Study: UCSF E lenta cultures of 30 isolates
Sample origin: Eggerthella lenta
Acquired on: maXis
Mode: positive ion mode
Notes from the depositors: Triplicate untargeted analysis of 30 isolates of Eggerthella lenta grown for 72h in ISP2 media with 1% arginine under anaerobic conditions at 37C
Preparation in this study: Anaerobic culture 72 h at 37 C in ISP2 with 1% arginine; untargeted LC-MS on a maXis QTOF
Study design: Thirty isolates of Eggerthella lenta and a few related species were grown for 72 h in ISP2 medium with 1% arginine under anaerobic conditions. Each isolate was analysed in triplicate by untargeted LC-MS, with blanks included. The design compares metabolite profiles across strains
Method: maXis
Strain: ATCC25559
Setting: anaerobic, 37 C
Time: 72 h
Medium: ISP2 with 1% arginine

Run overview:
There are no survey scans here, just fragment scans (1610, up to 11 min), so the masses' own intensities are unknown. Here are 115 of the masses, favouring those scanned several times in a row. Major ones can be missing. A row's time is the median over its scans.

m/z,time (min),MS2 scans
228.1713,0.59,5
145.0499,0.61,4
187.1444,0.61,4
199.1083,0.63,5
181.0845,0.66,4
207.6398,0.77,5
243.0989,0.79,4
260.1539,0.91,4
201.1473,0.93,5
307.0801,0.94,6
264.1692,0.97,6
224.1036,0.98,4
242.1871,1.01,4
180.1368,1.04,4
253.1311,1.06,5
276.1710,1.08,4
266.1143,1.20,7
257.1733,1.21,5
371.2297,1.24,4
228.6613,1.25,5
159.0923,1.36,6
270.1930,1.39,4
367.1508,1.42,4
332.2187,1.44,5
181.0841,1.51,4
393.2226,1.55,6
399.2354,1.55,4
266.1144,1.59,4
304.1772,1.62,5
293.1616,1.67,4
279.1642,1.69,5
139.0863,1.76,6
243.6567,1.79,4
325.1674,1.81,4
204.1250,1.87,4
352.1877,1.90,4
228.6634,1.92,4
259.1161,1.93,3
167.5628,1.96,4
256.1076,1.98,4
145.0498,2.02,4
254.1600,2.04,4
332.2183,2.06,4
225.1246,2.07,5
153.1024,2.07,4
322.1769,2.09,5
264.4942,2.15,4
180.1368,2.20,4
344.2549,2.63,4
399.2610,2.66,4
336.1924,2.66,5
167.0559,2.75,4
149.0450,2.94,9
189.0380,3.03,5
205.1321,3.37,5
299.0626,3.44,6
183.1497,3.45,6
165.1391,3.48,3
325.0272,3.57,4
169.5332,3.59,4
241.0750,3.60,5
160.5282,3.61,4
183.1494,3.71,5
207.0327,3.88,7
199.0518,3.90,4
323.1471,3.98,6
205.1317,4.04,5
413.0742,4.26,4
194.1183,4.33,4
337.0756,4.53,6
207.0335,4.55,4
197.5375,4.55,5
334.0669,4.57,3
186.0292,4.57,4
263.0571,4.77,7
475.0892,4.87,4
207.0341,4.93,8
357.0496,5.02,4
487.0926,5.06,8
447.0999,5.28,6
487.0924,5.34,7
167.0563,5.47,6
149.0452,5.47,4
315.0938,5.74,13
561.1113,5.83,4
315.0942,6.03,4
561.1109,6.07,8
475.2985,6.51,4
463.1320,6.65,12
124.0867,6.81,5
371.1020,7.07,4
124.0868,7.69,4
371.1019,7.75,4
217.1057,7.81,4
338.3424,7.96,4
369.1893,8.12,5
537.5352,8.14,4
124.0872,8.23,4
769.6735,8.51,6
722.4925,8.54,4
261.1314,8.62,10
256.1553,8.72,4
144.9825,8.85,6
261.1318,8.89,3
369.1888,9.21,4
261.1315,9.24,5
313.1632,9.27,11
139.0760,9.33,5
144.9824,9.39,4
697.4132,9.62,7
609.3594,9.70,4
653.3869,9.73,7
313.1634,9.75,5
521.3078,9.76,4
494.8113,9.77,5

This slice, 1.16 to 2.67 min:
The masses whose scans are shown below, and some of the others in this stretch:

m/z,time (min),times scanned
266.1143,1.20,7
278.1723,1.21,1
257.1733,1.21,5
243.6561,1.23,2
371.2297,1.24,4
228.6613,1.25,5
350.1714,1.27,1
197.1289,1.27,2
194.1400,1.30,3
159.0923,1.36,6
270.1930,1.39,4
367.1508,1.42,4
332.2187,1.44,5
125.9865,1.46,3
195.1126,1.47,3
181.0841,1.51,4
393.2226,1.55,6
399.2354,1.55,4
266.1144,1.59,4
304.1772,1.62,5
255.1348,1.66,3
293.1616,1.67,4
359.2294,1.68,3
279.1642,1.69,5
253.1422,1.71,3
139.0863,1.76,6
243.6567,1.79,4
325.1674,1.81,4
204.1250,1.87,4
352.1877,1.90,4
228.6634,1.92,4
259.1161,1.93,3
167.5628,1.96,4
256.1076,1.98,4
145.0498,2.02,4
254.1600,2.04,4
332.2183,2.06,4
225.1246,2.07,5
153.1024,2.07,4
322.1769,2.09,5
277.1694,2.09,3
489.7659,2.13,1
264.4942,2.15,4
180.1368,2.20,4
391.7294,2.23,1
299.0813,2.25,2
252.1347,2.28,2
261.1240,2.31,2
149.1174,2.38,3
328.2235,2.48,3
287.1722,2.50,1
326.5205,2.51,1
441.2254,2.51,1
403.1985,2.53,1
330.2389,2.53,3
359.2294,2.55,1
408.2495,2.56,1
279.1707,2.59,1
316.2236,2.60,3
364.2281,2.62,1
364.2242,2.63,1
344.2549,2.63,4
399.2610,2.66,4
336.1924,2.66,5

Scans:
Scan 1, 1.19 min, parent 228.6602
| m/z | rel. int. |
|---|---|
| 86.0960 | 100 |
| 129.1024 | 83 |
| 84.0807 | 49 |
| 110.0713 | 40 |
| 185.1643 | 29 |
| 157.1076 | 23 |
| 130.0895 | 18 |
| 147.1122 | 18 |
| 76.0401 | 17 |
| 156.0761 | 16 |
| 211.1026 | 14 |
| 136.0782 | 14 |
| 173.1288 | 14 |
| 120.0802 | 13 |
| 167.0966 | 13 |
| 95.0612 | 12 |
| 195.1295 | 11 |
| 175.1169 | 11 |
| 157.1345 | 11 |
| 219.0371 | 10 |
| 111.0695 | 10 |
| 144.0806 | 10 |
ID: No confident formula. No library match.

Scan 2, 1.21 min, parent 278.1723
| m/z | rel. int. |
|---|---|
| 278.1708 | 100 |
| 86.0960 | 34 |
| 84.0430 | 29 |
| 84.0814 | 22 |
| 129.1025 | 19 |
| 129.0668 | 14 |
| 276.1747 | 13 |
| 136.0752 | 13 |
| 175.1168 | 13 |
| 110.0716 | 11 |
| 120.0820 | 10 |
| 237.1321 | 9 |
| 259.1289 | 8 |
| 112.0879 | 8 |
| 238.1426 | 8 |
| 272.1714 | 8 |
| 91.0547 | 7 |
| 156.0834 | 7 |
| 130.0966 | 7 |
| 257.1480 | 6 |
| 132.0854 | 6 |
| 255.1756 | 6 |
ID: Low-mass fragments fit 86.0960 C5H12N+, 84.0814 C5H10N+. No confident formula. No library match.

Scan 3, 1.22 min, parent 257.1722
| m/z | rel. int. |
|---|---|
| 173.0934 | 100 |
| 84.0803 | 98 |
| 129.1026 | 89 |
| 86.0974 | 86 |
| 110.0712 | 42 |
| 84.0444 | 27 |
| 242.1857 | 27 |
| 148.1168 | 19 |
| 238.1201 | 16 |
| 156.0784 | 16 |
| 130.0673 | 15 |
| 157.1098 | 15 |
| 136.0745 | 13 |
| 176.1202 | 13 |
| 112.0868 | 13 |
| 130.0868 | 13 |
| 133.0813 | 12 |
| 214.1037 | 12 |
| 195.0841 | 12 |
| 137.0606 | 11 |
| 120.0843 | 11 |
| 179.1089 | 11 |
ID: Low-mass fragments fit 112.0868 C5H10N3+, 110.0712 C5H8N3+, 84.0803 C5H10N+. No confident formula. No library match.

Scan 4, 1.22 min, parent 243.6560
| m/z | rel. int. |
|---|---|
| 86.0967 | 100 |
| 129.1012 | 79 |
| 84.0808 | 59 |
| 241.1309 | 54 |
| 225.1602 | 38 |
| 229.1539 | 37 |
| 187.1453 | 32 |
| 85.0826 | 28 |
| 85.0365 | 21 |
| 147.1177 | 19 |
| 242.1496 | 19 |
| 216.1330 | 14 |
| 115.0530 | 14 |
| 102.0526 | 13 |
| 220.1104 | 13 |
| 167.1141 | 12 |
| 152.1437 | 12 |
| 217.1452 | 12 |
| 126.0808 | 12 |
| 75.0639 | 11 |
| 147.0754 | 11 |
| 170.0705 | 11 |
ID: No confident formula. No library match.

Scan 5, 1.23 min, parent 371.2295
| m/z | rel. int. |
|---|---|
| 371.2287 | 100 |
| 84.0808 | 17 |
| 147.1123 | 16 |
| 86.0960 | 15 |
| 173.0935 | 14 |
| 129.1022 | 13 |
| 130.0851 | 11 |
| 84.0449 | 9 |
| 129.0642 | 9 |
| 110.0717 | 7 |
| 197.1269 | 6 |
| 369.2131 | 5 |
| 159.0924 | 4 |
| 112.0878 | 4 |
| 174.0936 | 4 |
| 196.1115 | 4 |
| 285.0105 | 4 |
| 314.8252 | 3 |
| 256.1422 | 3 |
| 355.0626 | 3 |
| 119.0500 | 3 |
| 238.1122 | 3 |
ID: Composition C17H31N4O5+; not identified further. This scan alone may not settle the call.
Assigned peaks:
84.0449: C4H6NO+
84.0808: C5H10N+
86.0960: C5H12N+
110.0717: C5H8N3+
112.0878: C5H10N3+
119.0500: C8H7O+
129.1022: C6H13N2O+
147.1123: C6H15N2O2+
159.0924: C10H11N2+
196.1115: C14H14N+
256.1422: C12H20N2O4+•
371.2287: C17H31N4O5+ precursor

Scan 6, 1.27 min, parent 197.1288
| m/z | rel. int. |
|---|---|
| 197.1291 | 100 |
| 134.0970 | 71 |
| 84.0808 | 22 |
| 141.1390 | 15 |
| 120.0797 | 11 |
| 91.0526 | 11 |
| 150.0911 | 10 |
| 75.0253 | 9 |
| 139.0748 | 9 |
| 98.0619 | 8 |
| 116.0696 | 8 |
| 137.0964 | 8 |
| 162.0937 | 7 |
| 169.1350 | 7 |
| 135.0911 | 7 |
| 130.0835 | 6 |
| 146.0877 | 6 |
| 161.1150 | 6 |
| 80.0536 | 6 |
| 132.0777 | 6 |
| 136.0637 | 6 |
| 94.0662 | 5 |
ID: Composition C10H17N2O2+; not identified further.
Assigned peaks:
84.0808: C5H10N+ (C5H7NO2 lost)
94.0662: C6H8N+ (C4H9NO2 lost)
134.0970: C9H12N+ (CH5NO2 lost)
135.0911: C8H11N2+ (C2H6O2 lost)
137.0964: C9H13O+ (CH4N2O lost)
139.0748: C8H11O2+ (C2H6N2 lost)
141.1390: C8H17N2+ (C2O2 lost)
150.0911: C9H12NO+ (CH5NO lost)
197.1291: C10H17N2O2+ precursor

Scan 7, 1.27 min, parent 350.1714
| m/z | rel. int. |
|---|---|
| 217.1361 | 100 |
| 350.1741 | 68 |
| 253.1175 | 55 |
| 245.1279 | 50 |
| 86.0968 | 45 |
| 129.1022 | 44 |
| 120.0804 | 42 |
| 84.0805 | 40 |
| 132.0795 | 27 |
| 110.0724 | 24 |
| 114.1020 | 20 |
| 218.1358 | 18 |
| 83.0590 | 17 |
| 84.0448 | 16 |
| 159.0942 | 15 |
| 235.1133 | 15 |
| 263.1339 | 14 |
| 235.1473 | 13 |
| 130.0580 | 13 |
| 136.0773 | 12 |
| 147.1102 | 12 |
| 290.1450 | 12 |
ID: Best ion formula, uncertain: C17H24N3O5+.
Possible structures for C17H23N3O5 [M+H]+ (probability):
Pro-Phe-Ser, O=C(O)C(CO)NC(=O)C(Cc1ccccc1)NC(=O)C1CCCN1 0.15
not listed 0.85
Assigned peaks:
84.0448: C4H6NO+
84.0805: C5H10N+
86.0968: C5H12N+
110.0724: C5H8N3+
114.1020: C5H12N3+
120.0804: C8H10N+
129.1022: C6H13N2O+
245.1279: C14H17N2O2+ (C3H7NO3 lost)
253.1175: C12H17N2O4+ (C5H7NO lost)
350.1741: C17H24N3O5+ precursor

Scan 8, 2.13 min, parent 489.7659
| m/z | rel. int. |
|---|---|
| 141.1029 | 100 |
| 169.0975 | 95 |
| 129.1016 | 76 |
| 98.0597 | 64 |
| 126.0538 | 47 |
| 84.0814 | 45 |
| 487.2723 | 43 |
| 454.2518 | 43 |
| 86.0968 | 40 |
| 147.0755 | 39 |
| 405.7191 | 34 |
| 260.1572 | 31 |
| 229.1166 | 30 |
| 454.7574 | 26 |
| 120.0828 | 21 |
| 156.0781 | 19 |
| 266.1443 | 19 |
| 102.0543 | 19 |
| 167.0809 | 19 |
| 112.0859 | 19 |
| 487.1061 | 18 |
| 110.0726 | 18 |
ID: Low-mass fragments fit 141.1029 C7H13N2O+, 102.0543 C4H8NO2+, 86.0968 C5H12N+, 84.0814 C5H10N+. No confident formula. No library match.

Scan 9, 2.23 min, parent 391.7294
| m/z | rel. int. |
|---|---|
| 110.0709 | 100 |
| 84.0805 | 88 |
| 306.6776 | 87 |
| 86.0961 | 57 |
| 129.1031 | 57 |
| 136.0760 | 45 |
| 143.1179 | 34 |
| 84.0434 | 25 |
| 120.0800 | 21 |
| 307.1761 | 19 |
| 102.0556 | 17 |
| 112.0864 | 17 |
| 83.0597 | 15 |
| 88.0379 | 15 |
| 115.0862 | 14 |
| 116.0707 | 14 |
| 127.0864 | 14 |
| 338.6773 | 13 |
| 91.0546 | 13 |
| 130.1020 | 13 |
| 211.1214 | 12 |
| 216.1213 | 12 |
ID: Low-mass fragments fit 129.1031 C6H13N2O+, 116.0707 C5H10NO2+, 115.0862 C5H11N2O+, 112.0864 C5H10N3+, 110.0709 C5H8N3+, 102.0556 C4H8NO2+, 91.0546 C7H7+, 86.0961 C5H12N+, 84.0805 C5H10N+, 83.0597 C4H7N2+. No confident formula. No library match.

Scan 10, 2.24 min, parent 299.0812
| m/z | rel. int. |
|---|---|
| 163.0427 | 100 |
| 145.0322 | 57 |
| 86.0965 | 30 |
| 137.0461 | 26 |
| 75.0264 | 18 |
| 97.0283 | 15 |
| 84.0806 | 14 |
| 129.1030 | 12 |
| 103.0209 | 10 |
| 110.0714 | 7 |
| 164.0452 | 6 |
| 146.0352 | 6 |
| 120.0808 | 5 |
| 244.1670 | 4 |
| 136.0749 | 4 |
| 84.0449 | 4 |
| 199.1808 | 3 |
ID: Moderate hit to 5'-Methylthioinosine, CSCC1OC(n2cnc3c(=O)nc[nH]c32)C(O)C1O; C11H14N4O4S as [M+H]+. The formula is firmer than the structure. Class: Nucleosides, nucleotides, and analogues > 5-deoxyribonucleosides.
Assigned peaks:
75.0264: C3H7S+
97.0283: C5H5O2+
103.0209: C4H7OS+ (C7H8N4O3 lost)
137.0461: C5H5N4O+ (C6H10O3S lost)
145.0322: C6H9O2S+ (C5H6N4O2 lost)
163.0427: C6H11O3S+ (C5H4N4O lost)

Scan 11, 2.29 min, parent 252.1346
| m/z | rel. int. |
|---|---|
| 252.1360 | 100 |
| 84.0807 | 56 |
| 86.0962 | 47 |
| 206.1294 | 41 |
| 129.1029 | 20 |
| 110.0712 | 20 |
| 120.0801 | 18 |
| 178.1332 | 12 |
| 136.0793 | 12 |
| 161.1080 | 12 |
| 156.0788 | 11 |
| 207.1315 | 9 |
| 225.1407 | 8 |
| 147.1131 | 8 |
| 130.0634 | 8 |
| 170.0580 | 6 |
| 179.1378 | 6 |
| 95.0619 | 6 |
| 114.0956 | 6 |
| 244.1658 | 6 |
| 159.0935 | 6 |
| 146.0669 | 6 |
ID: Likely formula C12H17N3O3 ([M+H]+, ion C12H18N3O3+). Likely class: Carboxylic acids and derivatives.
Assigned peaks:
84.0807: C5H10N+ (C7H8N2O3 lost)
86.0962: C5H12N+ (C7H6N2O3 lost)
110.0712: C5H8N3+ (C7H10O3 lost)
120.0801: C8H10N+ (C4H8N2O3 lost)
129.1029: C6H13N2O+ (C6H5NO2 lost)
147.1131: C6H15N2O2+ (C6H3NO lost)
161.1080: C10H13N2+ (C2H5NO3 lost)
178.1332: C10H16N3+ (C2H2O3 lost)
206.1294: C11H16N3O+ (CH2O2 lost)
252.1360: C12H18N3O3+ precursor

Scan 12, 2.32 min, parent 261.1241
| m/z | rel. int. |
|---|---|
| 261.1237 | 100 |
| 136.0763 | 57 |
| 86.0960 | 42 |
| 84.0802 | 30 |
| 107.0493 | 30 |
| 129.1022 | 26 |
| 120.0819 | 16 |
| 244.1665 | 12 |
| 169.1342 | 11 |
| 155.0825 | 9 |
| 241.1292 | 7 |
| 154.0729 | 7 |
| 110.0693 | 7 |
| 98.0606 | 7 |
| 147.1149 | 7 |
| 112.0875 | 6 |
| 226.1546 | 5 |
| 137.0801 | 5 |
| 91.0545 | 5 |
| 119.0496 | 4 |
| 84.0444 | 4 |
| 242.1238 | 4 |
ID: Tentatively cyclo(tyrosyl-prolyl), O=C1NC(Cc2ccc(O)cc2)C(=O)N2CCCC12 or a related isomer (C14H16N2O3, [M+H]+). Likely class: Carboxylic acids and derivatives.
Assigned peaks:
84.0444: C4H6NO+ (C10H11NO2 lost)
84.0802: C5H10N+ (C9H7NO3 lost)
86.0960: C5H12N+ (C9H5NO3 lost)
91.0545: C7H7+ (C7H10N2O3 lost)
98.0606: C5H8NO+ (C9H9NO2 lost)
107.0493: C7H7O+ (C7H10N2O2 lost)
119.0496: C8H7O+ (C6H10N2O2 lost)
120.0819: C8H10N+ (C6H7NO3 lost)
129.1022: C6H13N2O+ (C8H4O2 lost)
136.0763: C8H10NO+ (C6H7NO2 lost)
155.0825: C7H11N2O2+ (C7H6O lost)
261.1237: C14H17N2O3+ precursor

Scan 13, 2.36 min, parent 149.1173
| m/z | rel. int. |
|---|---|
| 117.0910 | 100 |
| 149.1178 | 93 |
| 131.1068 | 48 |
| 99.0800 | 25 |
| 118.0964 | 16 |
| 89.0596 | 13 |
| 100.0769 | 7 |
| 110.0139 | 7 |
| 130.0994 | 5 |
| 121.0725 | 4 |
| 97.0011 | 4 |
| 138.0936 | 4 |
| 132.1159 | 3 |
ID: Likely formula C7H16O3 ([M+H]+, ion C7H17O3+).
Assigned peaks:
89.0596: C4H9O2+ (C3H8O lost)
99.0800: C6H11O+
117.0910: C6H13O2+ (CH4O lost)
131.1068: C7H15O2+ (H2O lost)
149.1178: C7H17O3+ precursor

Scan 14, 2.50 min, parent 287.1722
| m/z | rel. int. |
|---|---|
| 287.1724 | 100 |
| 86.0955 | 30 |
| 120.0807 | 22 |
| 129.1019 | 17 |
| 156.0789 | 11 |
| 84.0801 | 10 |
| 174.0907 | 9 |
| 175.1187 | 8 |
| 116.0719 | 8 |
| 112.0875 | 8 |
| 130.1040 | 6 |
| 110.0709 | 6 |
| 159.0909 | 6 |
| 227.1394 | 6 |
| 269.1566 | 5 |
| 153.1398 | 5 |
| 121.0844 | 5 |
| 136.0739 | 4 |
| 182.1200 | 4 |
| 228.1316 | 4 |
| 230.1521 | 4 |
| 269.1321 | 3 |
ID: Likely formula C12H22N4O4 ([M+H]+, ion C12H23N4O4+). Likely class: Carboxylic acids and derivatives.
Assigned peaks:
84.0801: C5H10N+
110.0709: C5H8N3+ (C7H15NO4 lost)
112.0875: C5H10N3+ (C7H13NO4 lost)
120.0807: C8H10N+ (C4H13N3O4 lost)
129.1019: C6H13N2O+ (C6H10N2O3 lost)
153.1398: C9H17N2+ (C3H6N2O4 lost)
175.1187: C6H15N4O2+ (C6H8O2 lost)
227.1394: C11H19N2O3+ (CH4N2O lost)
287.1724: C12H23N4O4+ precursor

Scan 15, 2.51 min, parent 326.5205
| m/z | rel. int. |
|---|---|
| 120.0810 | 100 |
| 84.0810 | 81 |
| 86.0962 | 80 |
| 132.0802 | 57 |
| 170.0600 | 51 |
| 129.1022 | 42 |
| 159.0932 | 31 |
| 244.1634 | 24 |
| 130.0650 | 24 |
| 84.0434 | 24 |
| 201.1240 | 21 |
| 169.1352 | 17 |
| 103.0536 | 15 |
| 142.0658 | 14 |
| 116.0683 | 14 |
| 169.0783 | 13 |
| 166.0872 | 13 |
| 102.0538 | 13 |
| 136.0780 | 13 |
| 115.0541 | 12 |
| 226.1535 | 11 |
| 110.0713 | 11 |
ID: Low-mass fragments fit 120.0810 C8H10N+, 115.0541 C9H7+, 103.0536 C8H7+, 86.0962 C5H12N+, 84.0810 C5H10N+. No confident formula. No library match.

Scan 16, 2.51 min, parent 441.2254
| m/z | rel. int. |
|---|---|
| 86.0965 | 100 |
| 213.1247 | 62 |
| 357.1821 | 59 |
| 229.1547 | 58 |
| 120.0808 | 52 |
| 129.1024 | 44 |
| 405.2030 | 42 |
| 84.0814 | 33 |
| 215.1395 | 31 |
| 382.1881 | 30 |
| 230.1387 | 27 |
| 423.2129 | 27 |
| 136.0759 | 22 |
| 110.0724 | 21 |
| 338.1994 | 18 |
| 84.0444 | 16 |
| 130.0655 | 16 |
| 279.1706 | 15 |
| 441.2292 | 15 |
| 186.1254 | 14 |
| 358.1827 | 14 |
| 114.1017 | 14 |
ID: Losses from the precursor: H2O to 423.2129, 2 H2O to 405.2030, C6H10O5 to 279.1706. Low-mass fragments fit 130.0655 C9H8N+, 120.0808 C8H10N+, 86.0965 C5H12N+, 84.0814 C5H10N+, 84.0444 C4H6NO+. Ranked ion formulas (unconfirmed): C21H33N2O8+ 0.26. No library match.

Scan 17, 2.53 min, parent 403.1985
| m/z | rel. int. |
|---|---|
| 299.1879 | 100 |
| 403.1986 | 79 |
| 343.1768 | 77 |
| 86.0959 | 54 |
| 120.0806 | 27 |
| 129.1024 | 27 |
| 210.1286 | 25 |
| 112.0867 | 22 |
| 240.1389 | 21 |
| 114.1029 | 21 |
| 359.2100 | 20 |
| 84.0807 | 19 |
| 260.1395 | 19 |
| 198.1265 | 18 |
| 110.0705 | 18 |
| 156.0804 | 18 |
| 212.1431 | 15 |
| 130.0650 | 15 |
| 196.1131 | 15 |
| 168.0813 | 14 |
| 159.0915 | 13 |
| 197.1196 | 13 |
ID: Losses from the precursor: CO2 to 359.2100, C2H4O2 to 343.1768. Low-mass fragments fit 159.0915 C10H11N2+, 156.0804 C11H10N+, 130.0650 C9H8N+, 120.0806 C8H10N+, 112.0867 C5H10N3+, 86.0959 C5H12N+, 84.0807 C5H10N+. Ranked ion formulas (unconfirmed): C20H27N4O5+ 0.23. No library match.

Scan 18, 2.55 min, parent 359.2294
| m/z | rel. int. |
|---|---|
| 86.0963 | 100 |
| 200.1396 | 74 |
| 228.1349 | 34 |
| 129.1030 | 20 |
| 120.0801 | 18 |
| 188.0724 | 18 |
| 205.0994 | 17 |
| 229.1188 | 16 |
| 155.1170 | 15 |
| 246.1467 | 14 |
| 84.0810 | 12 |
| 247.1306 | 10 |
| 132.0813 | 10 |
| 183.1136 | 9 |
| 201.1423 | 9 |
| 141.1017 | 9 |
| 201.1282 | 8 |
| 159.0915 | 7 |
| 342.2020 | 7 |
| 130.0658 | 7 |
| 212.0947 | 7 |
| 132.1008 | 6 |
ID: Tentatively Leu-Asn-Ile, CCC(C)C(NC(=O)C(CC(N)=O)NC(=O)C(N)CC(C)C)C(=O)O or a related isomer (C16H30N4O5, [M+H]+).
Assigned peaks:
84.0810: C5H10N+
86.0963: C5H12N+
120.0801: C8H10N+
129.1030: C6H13N2O+
130.0658: C9H8N+
132.0813: C9H10N+
141.1017: C7H13N2O+
159.0915: C10H11N2+
183.1136: C9H15N2O2+ (C7H16N2O3 lost)
200.1396: C9H18N3O2+ (C7H13NO3 lost)
201.1282: C14H17O+
228.1349: C10H18N3O3+ (C6H13NO2 lost)
229.1188: C10H17N2O4+ (C6H14N2O lost)
247.1306: C10H19N2O5+ (C6H12N2 lost)
342.2020: C16H28N3O5+ (NH3 lost)

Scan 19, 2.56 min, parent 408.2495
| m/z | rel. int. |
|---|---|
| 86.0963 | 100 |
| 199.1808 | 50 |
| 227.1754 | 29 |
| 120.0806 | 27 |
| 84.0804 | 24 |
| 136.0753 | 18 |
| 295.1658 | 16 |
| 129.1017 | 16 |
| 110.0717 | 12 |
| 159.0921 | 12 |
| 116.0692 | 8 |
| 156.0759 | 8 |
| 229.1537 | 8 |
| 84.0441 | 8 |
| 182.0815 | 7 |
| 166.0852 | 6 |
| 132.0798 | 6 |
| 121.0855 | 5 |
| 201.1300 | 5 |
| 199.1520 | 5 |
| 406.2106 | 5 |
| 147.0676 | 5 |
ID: [M+H]+ of C21H33N3O5; probably Leu-Leu-Tyr, CC(C)CC(N)C(=O)NC(CC(C)C)C(=O)NC(Cc1ccc(O)cc1)C(=O)O or a near isomer.
Possible structures for C21H33N3O5 [M+H]+ (probability):
Leu-Leu-Tyr, CC(C)CC(N)C(=O)NC(CC(C)C)C(=O)NC(Cc1ccc(O)cc1)C(=O)O 0.07
Leu-Ile-Tyr, CCC(C)C(NC(=O)C(N)CC(C)C)C(=O)NC(Cc1ccc(O)cc1)C(=O)O 0.05
Ile-Leu-Tyr, CCC(C)C(N)C(=O)NC(CC(C)C)C(=O)NC(Cc1ccc(O)cc1)C(=O)O 0.03
not listed 0.85
Assigned peaks:
84.0441: C4H6NO+
84.0804: C5H10N+
86.0963: C5H12N+
110.0717: C5H8N3+
120.0806: C8H10N+
129.1017: C6H13N2O+
136.0753: C8H10NO+
159.0921: C10H11N2+
182.0815: C9H12NO3+
199.1808: C11H23N2O+
227.1754: C12H23N2O2+ (C9H11NO3 lost)
229.1537: C11H21N2O3+ (C10H13NO2 lost)
295.1658: C15H23N2O4+ (C6H11NO lost)

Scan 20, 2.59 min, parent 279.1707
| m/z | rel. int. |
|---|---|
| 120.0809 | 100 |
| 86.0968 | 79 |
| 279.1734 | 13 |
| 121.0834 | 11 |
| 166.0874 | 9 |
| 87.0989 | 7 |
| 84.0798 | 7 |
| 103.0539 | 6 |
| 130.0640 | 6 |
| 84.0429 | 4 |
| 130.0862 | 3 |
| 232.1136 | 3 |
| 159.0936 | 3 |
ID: Tentatively H-Leu-Phe-OH, CC(C)CC(N)C(=O)NC(Cc1ccccc1)C(=O)O or a related isomer (C15H22N2O3, [M+H]+). Likely class: Carboxylic acids and derivatives.
Possible structures for C15H22N2O3 [M+H]+ (probability):
H-Leu-Phe-OH, CC(C)CC(N)C(=O)NC(Cc1ccccc1)C(=O)O 0.30
Phenylalanylisoleucine, CCC(C)C(NC(=O)C(N)Cc1ccccc1)C(=O)O 0.11
H-Ile-Phe, CCC(C)C(N)C(=O)NC(Cc1ccccc1)C(=O)O 0.08
H-Phe-Leu-OH, CC(C)CC(NC(=O)C(N)Cc1ccccc1)C(=O)O 0.03
not listed 0.48
Assigned peaks:
86.0968: C5H12N+ (C10H11NO3 lost)
103.0539: C8H7+ (C7H16N2O3 lost)
120.0809: C8H10N+ (C7H13NO3 lost)
166.0874: C9H12NO2+ (C6H11NO lost)
279.1734: C15H23N2O3+ precursor

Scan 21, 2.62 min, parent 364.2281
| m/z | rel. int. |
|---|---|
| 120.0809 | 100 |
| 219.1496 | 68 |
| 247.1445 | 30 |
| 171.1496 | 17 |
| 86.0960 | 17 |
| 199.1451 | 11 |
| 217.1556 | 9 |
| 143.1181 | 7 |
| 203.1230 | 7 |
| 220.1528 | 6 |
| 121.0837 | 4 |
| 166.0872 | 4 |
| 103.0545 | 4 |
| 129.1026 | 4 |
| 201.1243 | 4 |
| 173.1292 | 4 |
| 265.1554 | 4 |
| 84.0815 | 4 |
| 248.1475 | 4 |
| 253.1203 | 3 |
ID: Low-mass fragments fit 120.0809 C8H10N+, 86.0960 C5H12N+. No confident formula. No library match.

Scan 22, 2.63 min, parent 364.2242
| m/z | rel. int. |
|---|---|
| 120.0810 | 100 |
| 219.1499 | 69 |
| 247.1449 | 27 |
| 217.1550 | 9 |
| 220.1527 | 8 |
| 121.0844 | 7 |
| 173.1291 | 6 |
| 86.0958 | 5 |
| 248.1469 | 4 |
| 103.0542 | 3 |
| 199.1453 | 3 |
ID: Tentatively Val-Phe-Val, CC(C)C(N)C(=O)NC(Cc1ccccc1)C(=O)NC(C(=O)O)C(C)C or a related isomer (C19H29N3O4, [M+H]+). Likely class: Polypeptides.
Assigned peaks:
86.0958: C5H12N+
120.0810: C8H10N+
173.1291: C8H17N2O2+ (C11H13NO2 lost)
217.1550: C10H21N2O3+ (C9H9NO lost)
219.1499: C13H19N2O+ (C6H11NO3 lost)
247.1449: C14H19N2O2+ (C5H11NO2 lost)

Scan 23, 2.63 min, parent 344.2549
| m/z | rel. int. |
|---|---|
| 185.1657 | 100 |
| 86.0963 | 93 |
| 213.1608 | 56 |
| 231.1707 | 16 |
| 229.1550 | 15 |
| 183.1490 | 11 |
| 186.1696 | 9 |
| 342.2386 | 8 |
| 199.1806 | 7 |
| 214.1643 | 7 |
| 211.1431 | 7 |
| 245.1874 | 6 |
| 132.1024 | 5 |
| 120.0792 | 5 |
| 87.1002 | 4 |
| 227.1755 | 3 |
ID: Tentatively Val-Leu-Ile, CCC(C)C(NC(=O)C(CC(C)C)NC(=O)C(N)C(C)C)C(=O)O or a related isomer (C17H33N3O4, [M+H]+). Likely class: Polypeptides.
Assigned peaks:
86.0963: C5H12N+
132.1024: C6H14NO2+
183.1490: C10H19N2O+ (C7H15NO3 lost)
185.1657: C10H21N2O+ (C7H13NO3 lost)
199.1806: C11H23N2O+ (C6H11NO3 lost)
213.1608: C11H21N2O2+ (C6H13NO2 lost)
229.1550: C11H21N2O3+ (C6H13NO lost)
231.1707: C11H23N2O3+ (C6H11NO lost)
245.1874: C12H25N2O3+ (C5H9NO lost)

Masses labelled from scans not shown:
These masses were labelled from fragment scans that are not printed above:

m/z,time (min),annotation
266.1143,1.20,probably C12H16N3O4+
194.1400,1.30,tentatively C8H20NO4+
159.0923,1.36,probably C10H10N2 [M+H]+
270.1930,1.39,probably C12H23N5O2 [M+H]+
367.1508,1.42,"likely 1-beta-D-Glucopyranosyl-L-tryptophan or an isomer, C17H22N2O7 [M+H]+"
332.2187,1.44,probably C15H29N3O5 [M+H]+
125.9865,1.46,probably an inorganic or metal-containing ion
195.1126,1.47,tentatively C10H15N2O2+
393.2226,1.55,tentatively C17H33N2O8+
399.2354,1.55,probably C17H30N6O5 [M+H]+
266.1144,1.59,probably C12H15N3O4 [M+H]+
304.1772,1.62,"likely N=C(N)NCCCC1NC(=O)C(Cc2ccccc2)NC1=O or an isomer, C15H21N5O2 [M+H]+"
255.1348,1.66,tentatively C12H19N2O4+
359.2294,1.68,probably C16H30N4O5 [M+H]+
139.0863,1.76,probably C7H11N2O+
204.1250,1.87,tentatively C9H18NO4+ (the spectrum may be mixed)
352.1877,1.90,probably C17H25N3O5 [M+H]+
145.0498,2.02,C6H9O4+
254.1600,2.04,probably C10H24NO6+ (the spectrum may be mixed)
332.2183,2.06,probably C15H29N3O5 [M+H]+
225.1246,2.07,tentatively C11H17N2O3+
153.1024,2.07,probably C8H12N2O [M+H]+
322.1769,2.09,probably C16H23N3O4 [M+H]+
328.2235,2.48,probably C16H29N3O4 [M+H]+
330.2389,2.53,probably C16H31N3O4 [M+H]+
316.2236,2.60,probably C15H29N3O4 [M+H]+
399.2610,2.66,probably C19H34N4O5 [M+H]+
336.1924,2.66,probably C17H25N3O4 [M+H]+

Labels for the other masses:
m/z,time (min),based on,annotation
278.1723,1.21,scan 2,not assigned
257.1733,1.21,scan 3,not assigned
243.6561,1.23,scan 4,not assigned
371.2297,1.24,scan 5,probably C17H31N4O5+
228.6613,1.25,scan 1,not assigned
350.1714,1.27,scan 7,tentatively C17H24N3O5+
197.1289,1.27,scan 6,C10H17N2O2+
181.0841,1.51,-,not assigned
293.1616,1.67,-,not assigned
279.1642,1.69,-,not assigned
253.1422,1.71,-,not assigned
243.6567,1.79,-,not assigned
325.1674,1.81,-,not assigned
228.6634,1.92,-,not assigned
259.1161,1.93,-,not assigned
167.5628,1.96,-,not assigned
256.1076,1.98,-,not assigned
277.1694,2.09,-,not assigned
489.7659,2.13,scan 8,not assigned
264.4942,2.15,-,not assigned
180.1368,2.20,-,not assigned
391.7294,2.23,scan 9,not assigned
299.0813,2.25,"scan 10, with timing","tentatively 5'-Methylthioinosine or an isomer, C11H14N4O4S [M+H]+, though it may just be [M+K]+ of the molecule that gives 261.1240 (tentatively cyclo(tyrosyl-prolyl) or an isomer)"
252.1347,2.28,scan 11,probably C12H17N3O3 [M+H]+
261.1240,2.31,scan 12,"tentatively cyclo(tyrosyl-prolyl) or an isomer, C14H16N2O3 [M+H]+"
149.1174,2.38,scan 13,probably C7H16O3 [M+H]+
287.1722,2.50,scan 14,probably C12H22N4O4 [M+H]+
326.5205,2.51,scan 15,not assigned
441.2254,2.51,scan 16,not assigned
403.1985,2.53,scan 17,not assigned
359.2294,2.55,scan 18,"tentatively Leu-Asn-Ile or an isomer, C16H30N4O5 [M+H]+"
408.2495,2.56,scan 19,"likely Leu-Leu-Tyr or an isomer, C21H33N3O5 [M+H]+"
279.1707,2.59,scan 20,"tentatively H-Leu-Phe-OH or an isomer, C15H22N2O3 [M+H]+"
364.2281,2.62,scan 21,not assigned
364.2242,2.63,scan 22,"tentatively Val-Phe-Val or an isomer, C19H29N3O4 [M+H]+"
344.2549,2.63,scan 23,"tentatively Val-Leu-Ile or an isomer, C17H33N3O4 [M+H]+"